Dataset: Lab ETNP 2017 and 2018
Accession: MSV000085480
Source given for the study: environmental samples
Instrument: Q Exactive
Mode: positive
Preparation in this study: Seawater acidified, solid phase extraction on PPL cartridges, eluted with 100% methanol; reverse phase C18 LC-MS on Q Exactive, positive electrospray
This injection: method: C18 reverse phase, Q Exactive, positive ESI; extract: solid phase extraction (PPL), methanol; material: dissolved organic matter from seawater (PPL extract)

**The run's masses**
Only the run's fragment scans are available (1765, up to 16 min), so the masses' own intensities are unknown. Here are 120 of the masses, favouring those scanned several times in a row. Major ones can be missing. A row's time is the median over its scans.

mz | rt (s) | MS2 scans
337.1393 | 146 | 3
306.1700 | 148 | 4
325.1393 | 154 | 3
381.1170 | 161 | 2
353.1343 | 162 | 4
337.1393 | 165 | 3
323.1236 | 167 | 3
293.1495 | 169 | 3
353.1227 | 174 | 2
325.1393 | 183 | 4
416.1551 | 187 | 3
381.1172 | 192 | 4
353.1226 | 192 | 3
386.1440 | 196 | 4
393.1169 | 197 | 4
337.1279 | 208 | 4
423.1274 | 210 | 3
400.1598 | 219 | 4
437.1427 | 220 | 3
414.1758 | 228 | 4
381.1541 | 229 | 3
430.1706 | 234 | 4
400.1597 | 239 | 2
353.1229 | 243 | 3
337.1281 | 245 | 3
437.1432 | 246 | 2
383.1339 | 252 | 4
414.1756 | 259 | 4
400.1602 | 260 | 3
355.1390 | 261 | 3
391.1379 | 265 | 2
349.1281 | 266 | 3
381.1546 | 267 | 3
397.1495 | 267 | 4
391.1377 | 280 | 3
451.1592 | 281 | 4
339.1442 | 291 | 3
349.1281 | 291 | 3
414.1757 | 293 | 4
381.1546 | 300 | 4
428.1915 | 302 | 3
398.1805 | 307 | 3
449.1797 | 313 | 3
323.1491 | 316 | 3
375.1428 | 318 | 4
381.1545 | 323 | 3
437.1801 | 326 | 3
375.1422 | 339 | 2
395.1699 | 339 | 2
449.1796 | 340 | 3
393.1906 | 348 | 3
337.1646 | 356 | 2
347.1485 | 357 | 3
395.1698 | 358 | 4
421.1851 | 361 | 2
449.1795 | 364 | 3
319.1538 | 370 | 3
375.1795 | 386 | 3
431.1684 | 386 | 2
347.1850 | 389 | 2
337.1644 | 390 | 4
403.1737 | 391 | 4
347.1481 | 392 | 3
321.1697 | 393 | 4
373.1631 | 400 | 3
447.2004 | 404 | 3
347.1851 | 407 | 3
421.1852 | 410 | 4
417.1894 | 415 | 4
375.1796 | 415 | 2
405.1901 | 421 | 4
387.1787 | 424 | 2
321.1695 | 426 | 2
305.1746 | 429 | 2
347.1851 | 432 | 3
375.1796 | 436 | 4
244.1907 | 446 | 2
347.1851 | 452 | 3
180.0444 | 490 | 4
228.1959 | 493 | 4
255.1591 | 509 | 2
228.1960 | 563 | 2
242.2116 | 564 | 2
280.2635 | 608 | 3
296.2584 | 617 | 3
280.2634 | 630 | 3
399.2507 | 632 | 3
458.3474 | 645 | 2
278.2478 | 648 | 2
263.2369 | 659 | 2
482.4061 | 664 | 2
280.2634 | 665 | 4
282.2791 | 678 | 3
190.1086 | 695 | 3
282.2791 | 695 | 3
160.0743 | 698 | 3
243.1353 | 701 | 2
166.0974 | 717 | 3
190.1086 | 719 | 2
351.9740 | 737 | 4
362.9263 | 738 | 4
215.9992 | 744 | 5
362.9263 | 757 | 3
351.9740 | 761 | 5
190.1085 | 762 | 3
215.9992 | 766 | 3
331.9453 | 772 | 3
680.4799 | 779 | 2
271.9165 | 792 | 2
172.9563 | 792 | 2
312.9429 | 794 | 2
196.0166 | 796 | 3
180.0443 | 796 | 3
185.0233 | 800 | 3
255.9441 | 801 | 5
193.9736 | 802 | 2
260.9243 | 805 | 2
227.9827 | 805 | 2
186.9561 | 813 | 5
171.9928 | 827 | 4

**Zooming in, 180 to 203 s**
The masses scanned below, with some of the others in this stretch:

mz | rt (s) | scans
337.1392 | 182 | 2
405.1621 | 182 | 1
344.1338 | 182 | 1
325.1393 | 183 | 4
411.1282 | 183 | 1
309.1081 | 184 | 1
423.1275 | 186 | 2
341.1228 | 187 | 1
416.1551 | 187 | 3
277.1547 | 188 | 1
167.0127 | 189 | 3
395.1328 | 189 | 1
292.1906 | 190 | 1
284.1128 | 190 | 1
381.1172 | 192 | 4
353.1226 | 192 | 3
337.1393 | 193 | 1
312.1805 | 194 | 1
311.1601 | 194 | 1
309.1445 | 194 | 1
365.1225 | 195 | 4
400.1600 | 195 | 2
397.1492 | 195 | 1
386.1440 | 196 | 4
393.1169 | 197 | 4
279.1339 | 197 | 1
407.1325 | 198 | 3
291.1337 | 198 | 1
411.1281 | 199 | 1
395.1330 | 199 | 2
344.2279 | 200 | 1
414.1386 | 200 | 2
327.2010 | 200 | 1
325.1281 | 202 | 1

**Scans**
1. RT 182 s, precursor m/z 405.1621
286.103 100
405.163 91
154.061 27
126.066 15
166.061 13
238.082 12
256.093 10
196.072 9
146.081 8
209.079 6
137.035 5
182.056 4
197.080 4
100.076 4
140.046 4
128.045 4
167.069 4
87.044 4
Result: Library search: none. Candidate ion formulas, none certain: C15H25N4O9+ 0.24. By mass alone: 154.061 C6H8N3O2+, 146.081 C6H12NO3+, 126.066 C5H8N3O+.

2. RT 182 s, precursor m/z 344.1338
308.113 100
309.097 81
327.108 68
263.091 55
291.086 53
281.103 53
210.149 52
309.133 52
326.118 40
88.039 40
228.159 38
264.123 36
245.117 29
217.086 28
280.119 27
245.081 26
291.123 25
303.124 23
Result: C15H22NO8+; most likely C15H21NO8 as [M+H]+. No structure assigned.
Peak formulas, by exact mass: 88.039 = C3H6NO2+ | 210.149 = C12H20NO2+ | 217.086 = C13H13O3+ | 228.159 = C12H22NO3+ | 245.081 = C14H13O4+ | 263.091 = C14H15O5+ | 264.123 = C14H18NO4+ | 280.119 = C14H18NO5+ | 281.103 = C14H17O6+ | 291.086 = C15H15O6+ | 308.113 = C15H18NO6+ | 309.097 = C15H17O7+ | 327.108 = C15H19O8+

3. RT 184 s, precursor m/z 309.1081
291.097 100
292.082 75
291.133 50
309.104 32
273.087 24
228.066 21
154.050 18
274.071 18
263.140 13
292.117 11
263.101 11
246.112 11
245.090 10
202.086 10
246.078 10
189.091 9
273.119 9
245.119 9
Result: Tentative composition C14H17N2O6+.
Peak formulas, by exact mass: 154.050 = C7H8NO3+ | 189.091 = C12H13O2+ | 202.086 = C12H12NO2+ | 228.066 = C13H10NO3+ | 245.090 = C10H15NO6+• | 273.087 = C14H13N2O4+ | 274.071 = C14H12NO5+ | 291.097 = C14H15N2O5+ | 292.082 = C14H14NO6+

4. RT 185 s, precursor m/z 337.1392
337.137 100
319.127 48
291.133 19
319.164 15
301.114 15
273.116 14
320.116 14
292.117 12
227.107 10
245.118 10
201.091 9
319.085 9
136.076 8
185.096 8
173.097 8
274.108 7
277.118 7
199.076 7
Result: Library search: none. No confident formula. Losses from the precursor: CH3NO to 292.117, C2H4O2 to 277.118. By mass alone: 136.076 C8H10NO+.

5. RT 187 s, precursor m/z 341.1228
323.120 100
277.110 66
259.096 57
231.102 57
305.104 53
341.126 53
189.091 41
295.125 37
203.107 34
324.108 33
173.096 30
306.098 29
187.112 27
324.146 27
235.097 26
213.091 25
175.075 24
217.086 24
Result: C16H21O8+; most likely C16H20O8 as [M+H]+. No structure assigned.
Peak formulas, by exact mass: 173.096 = C12H13O+ | 175.075 = C11H11O2+ | 187.112 = C13H15O+ | 189.091 = C12H13O2+ | 203.107 = C13H15O2+ | 213.091 = C14H13O2+ | 217.086 = C13H13O3+ | 231.102 = C14H15O3+ | 235.097 = C13H15O4+ | 259.096 = C15H15O4+ | 341.126 = C16H21O8+ precursor

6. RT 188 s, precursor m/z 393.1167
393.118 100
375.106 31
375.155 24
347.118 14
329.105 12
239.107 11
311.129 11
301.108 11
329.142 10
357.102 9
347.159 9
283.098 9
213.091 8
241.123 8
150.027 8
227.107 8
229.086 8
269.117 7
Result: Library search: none. No confident formula. Losses from the precursor: H2O to 375.106.

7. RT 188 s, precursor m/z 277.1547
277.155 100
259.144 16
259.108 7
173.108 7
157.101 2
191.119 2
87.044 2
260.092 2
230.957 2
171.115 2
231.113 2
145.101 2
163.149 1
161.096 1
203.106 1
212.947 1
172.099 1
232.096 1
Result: Ion formula C15H21N2O3+; adduct and structure open. A better scan would help confirm this.
Peak formulas, by exact mass: 87.044 = C4H7O2+ | 145.101 = C11H13+ | 157.101 = C12H13+ | 161.096 = C11H13O+ | 163.149 = C12H19+ | 173.108 = C11H13N2+ | 191.119 = C11H15N2O+ | 203.106 = C13H15O2+ | 231.113 = C13H15N2O2+ | 232.096 = C13H14NO3+ | 259.144 = C15H19N2O2+ | 277.155 = C15H21N2O3+ precursor

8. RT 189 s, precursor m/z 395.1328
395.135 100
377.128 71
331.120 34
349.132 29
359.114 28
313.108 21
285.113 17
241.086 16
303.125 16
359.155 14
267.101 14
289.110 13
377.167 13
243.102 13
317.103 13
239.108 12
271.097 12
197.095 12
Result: C19H23O9+; most likely C19H22O9 as [M+H]+. No structure assigned.

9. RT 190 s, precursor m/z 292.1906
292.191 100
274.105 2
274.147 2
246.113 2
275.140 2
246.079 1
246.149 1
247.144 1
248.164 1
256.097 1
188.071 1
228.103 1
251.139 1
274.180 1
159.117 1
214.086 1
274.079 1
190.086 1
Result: Tentative composition C17H26NO3+. A better scan would help confirm this.

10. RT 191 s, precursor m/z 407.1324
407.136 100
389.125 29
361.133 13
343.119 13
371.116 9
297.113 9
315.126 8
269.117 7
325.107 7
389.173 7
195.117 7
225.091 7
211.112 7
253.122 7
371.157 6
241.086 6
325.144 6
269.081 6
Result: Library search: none. No confident formula.

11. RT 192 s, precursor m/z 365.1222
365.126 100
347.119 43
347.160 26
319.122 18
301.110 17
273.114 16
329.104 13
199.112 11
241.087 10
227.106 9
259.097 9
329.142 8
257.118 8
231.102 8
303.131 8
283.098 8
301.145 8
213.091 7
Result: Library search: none. No confident formula.

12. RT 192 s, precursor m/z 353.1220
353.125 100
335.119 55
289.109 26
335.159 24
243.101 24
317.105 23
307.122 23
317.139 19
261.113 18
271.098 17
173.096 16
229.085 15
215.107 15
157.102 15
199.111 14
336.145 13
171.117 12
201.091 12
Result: Likely calcium adduct ion: CaC15H25N2O3S+.

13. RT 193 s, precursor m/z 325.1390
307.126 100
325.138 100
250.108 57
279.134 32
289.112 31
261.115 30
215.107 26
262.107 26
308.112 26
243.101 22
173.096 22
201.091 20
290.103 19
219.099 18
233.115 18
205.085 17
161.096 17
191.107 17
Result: Ion formula C15H21N2O6+; adduct and structure open.
Peak formulas, by exact mass: 161.096 = C11H13O+ | 173.096 = C12H13O+ | 191.107 = C12H15O2+ | 201.091 = C13H13O2+ | 205.085 = C12H13O3+ | 215.107 = C14H15O2+ | 250.108 = C13H16NO4+ | 262.107 = C14H16NO4+ | 279.134 = C14H19N2O4+ | 290.103 = C15H16NO5+ | 308.112 = C15H18NO6+ | 325.138 = C15H21N2O6+ precursor

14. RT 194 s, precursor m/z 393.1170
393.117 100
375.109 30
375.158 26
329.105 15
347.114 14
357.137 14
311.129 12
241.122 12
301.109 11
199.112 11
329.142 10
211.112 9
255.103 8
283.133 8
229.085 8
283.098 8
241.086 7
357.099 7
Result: Tentative composition C19H21O9+. May be an in-source fragment.
Peak formulas, by exact mass: 199.112 = C14H15O+ | 211.112 = C15H15O+ | 229.085 = C14H13O3+ | 241.086 = C15H13O3+ | 241.122 = C16H17O2+ | 255.103 = C16H15O3+ | 375.109 = C19H19O8+ | 393.117 = C19H21O9+ precursor

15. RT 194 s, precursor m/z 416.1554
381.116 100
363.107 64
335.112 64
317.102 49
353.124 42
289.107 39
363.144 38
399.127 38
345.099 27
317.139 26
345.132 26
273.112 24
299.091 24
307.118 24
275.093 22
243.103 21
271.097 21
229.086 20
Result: C18H26NO10+; most likely C18H22O10 as [M+NH4]+. No structure assigned.
Peak formulas, by exact mass: 271.097 = C16H15O4+ | 273.112 = C16H17O4+ | 289.107 = C16H17O5+ | 299.091 = C17H15O5+ | 307.118 = C16H19O6+ | 317.102 = C17H17O6+ | 335.112 = C17H19O7+ | 353.124 = C17H21O8+ | 363.107 = C18H19O8+

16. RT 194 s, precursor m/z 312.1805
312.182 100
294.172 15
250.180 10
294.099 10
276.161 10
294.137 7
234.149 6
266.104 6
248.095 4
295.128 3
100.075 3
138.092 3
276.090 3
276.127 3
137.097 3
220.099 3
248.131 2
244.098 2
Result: Ion formula C16H26NO5+; adduct and structure open. This ion alone may not settle the call.

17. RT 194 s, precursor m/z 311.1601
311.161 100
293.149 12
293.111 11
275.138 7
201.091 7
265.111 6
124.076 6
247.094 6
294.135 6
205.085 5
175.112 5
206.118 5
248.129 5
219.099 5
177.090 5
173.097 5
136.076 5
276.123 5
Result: Tentative composition C15H23N2O5+.
Peak formulas, by exact mass: 124.076 = C7H10NO+ | 136.076 = C8H10NO+ | 173.097 = C12H13O+ | 175.112 = C12H15O+ | 177.090 = C11H13O2+ | 201.091 = C13H13O2+ | 206.118 = C12H16NO2+ | 248.129 = C14H18NO3+ | 276.123 = C15H18NO4+ | 311.161 = C15H23N2O5+ precursor

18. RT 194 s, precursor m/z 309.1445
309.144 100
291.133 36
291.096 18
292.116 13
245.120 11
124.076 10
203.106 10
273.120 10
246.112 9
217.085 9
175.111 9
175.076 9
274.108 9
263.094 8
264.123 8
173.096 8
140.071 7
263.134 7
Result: C15H21N2O5+; most likely C15H20N2O5 as [M+H]+. No structure assigned.
Peak formulas, by exact mass: 124.076 = C7H10NO+ | 140.071 = C7H10NO2+ | 173.096 = C12H13O+ | 175.076 = C11H11O2+ | 175.111 = C12H15O+ | 203.106 = C13H15O2+ | 217.085 = C13H13O3+ | 246.112 = C14H16NO3+ | 264.123 = C14H18NO4+ | 274.108 = C15H16NO4+ | 309.144 = C15H21N2O5+ precursor

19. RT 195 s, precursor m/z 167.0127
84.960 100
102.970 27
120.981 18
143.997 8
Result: Likely inorganic or metal-containing ion.

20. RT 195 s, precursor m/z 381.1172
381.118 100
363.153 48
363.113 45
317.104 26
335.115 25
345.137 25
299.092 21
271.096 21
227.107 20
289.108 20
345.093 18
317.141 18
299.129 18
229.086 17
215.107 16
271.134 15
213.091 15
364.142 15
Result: Comes out with scan 15, and together they fit one molecule, C18H22O10, as [M+NH4]+ there and [M+H-H2O]+ here. So this ion is probably C18H21O9+.
Peak formulas, by exact mass: 213.091 = C14H13O2+ | 215.107 = C14H15O2+ | 227.107 = C15H15O2+ | 229.086 = C14H13O3+ | 271.096 = C16H15O4+ | 289.108 = C16H17O5+ | 299.092 = C17H15O5+ | 381.118 = C18H21O9+ precursor

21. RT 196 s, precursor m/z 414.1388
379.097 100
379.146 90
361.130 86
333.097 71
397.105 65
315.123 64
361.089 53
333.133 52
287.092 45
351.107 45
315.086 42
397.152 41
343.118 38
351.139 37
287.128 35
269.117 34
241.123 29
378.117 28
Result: Ion formula C18H24NO10+; adduct and structure open.

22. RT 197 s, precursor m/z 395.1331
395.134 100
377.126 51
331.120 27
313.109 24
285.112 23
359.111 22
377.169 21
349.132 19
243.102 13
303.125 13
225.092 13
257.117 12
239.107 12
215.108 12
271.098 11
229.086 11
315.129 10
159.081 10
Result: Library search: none. No confident formula.

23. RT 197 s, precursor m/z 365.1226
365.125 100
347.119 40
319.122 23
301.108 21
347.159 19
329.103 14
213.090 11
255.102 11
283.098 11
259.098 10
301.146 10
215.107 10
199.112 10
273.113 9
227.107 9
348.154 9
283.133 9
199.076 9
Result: Tentative composition C18H21O8+.
Peak formulas, by exact mass: 199.076 = C13H11O2+ | 199.112 = C14H15O+ | 213.090 = C14H13O2+ | 215.107 = C14H15O2+ | 227.107 = C15H15O2+ | 255.102 = C16H15O3+ | 259.098 = C15H15O4+ | 329.103 = C18H17O6+ | 365.125 = C18H21O8+ precursor

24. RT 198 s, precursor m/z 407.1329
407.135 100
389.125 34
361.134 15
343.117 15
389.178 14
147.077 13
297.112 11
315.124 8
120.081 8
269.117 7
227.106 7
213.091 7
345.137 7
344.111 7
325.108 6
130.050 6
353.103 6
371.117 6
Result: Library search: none. No confident formula. Losses from the precursor: CH2O2 + H2O to 343.117. By mass alone: 130.050 C5H8NO3+, 120.081 C8H10N+.

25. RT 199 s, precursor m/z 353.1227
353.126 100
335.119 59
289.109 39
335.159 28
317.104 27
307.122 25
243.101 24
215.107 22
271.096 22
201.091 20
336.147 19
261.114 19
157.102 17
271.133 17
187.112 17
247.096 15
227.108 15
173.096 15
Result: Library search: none. No confident formula. By mass alone: 157.102 C12H13+.

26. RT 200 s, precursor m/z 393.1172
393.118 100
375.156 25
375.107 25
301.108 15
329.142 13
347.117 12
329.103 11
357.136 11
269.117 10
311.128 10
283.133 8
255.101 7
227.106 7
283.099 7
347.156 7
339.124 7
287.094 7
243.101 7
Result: Tentative composition C19H21O9+. This ion alone may not settle the call.
Peak formulas, by exact mass: 227.106 = C15H15O2+ | 243.101 = C15H15O3+ | 255.101 = C16H15O3+ | 269.117 = C17H17O3+ | 329.103 = C18H17O6+ | 375.107 = C19H19O8+ | 393.118 = C19H21O9+ precursor

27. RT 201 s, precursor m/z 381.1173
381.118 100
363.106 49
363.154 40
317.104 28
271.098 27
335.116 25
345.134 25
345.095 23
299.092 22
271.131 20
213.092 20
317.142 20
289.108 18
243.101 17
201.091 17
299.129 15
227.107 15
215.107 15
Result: Appears at about the same time as scan 15, and the two masses fit one molecule, C18H22O10, as [M+NH4]+ there and [M+H-H2O]+ here. From this scan alone: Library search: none. No confident formula. Losses from the precursor: H2O to 363.106, 2 H2O to 345.095.

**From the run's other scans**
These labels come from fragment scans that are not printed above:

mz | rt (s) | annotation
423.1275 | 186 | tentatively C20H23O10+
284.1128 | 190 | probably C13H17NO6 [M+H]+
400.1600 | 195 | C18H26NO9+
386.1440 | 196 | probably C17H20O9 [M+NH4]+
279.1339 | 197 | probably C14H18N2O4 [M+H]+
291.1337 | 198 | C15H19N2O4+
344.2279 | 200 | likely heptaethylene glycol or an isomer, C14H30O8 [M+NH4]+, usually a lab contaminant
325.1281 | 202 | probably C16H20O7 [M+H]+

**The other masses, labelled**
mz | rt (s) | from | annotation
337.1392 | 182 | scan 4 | not assigned
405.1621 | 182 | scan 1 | not assigned
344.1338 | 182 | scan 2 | probably C15H21NO8 [M+H]+
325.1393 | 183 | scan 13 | C15H21N2O6+
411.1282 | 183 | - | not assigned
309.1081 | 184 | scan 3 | tentatively C14H17N2O6+
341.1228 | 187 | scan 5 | probably C16H20O8 [M+H]+
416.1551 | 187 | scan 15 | probably C18H22O10 [M+NH4]+
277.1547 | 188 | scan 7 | probably C15H21N2O3+
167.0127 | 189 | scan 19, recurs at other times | probably an inorganic or metal-containing ion (perhaps background, or a peak's tail)
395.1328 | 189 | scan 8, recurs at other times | probably C19H22O9 [M+H]+ (perhaps background, or a peak's tail)
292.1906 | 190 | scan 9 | tentatively C17H26NO3+
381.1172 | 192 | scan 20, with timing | probably [M+H-H2O]+ of the molecule that gives 416.1551 (C18H22O10)
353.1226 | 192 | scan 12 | probably a calcium adduct ion
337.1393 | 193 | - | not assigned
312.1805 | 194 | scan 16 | probably C16H26NO5+
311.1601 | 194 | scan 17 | tentatively C15H23N2O5+
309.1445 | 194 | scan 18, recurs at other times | probably C15H20N2O5 [M+H]+ (perhaps background, or a peak's tail)
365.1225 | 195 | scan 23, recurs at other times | tentatively C18H21O8+ (perhaps background, or a peak's tail)
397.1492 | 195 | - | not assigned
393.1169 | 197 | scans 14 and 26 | tentatively C19H21O9+
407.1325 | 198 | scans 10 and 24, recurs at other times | not assigned (perhaps background, or a peak's tail)
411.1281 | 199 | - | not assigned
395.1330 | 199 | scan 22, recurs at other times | not assigned (perhaps background, or a peak's tail)
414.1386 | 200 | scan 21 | probably C18H24NO10+
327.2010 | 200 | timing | probably [M+H]+ of the molecule that gives 344.2279 (likely heptaethylene glycol or an isomer), usually a lab contaminant

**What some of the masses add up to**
- At 187 s, 2 masses probably come from one molecule, C18H22O10: 416.1551 [M+NH4]+ and 381.1172 [M+H-H2O]+.
- At 200 s, 2 masses probably come from one molecule, likely heptaethylene glycol or an isomer (C14H30O8), usually a lab contaminant: 344.2279 [M+NH4]+ and 327.2010 [M+H]+.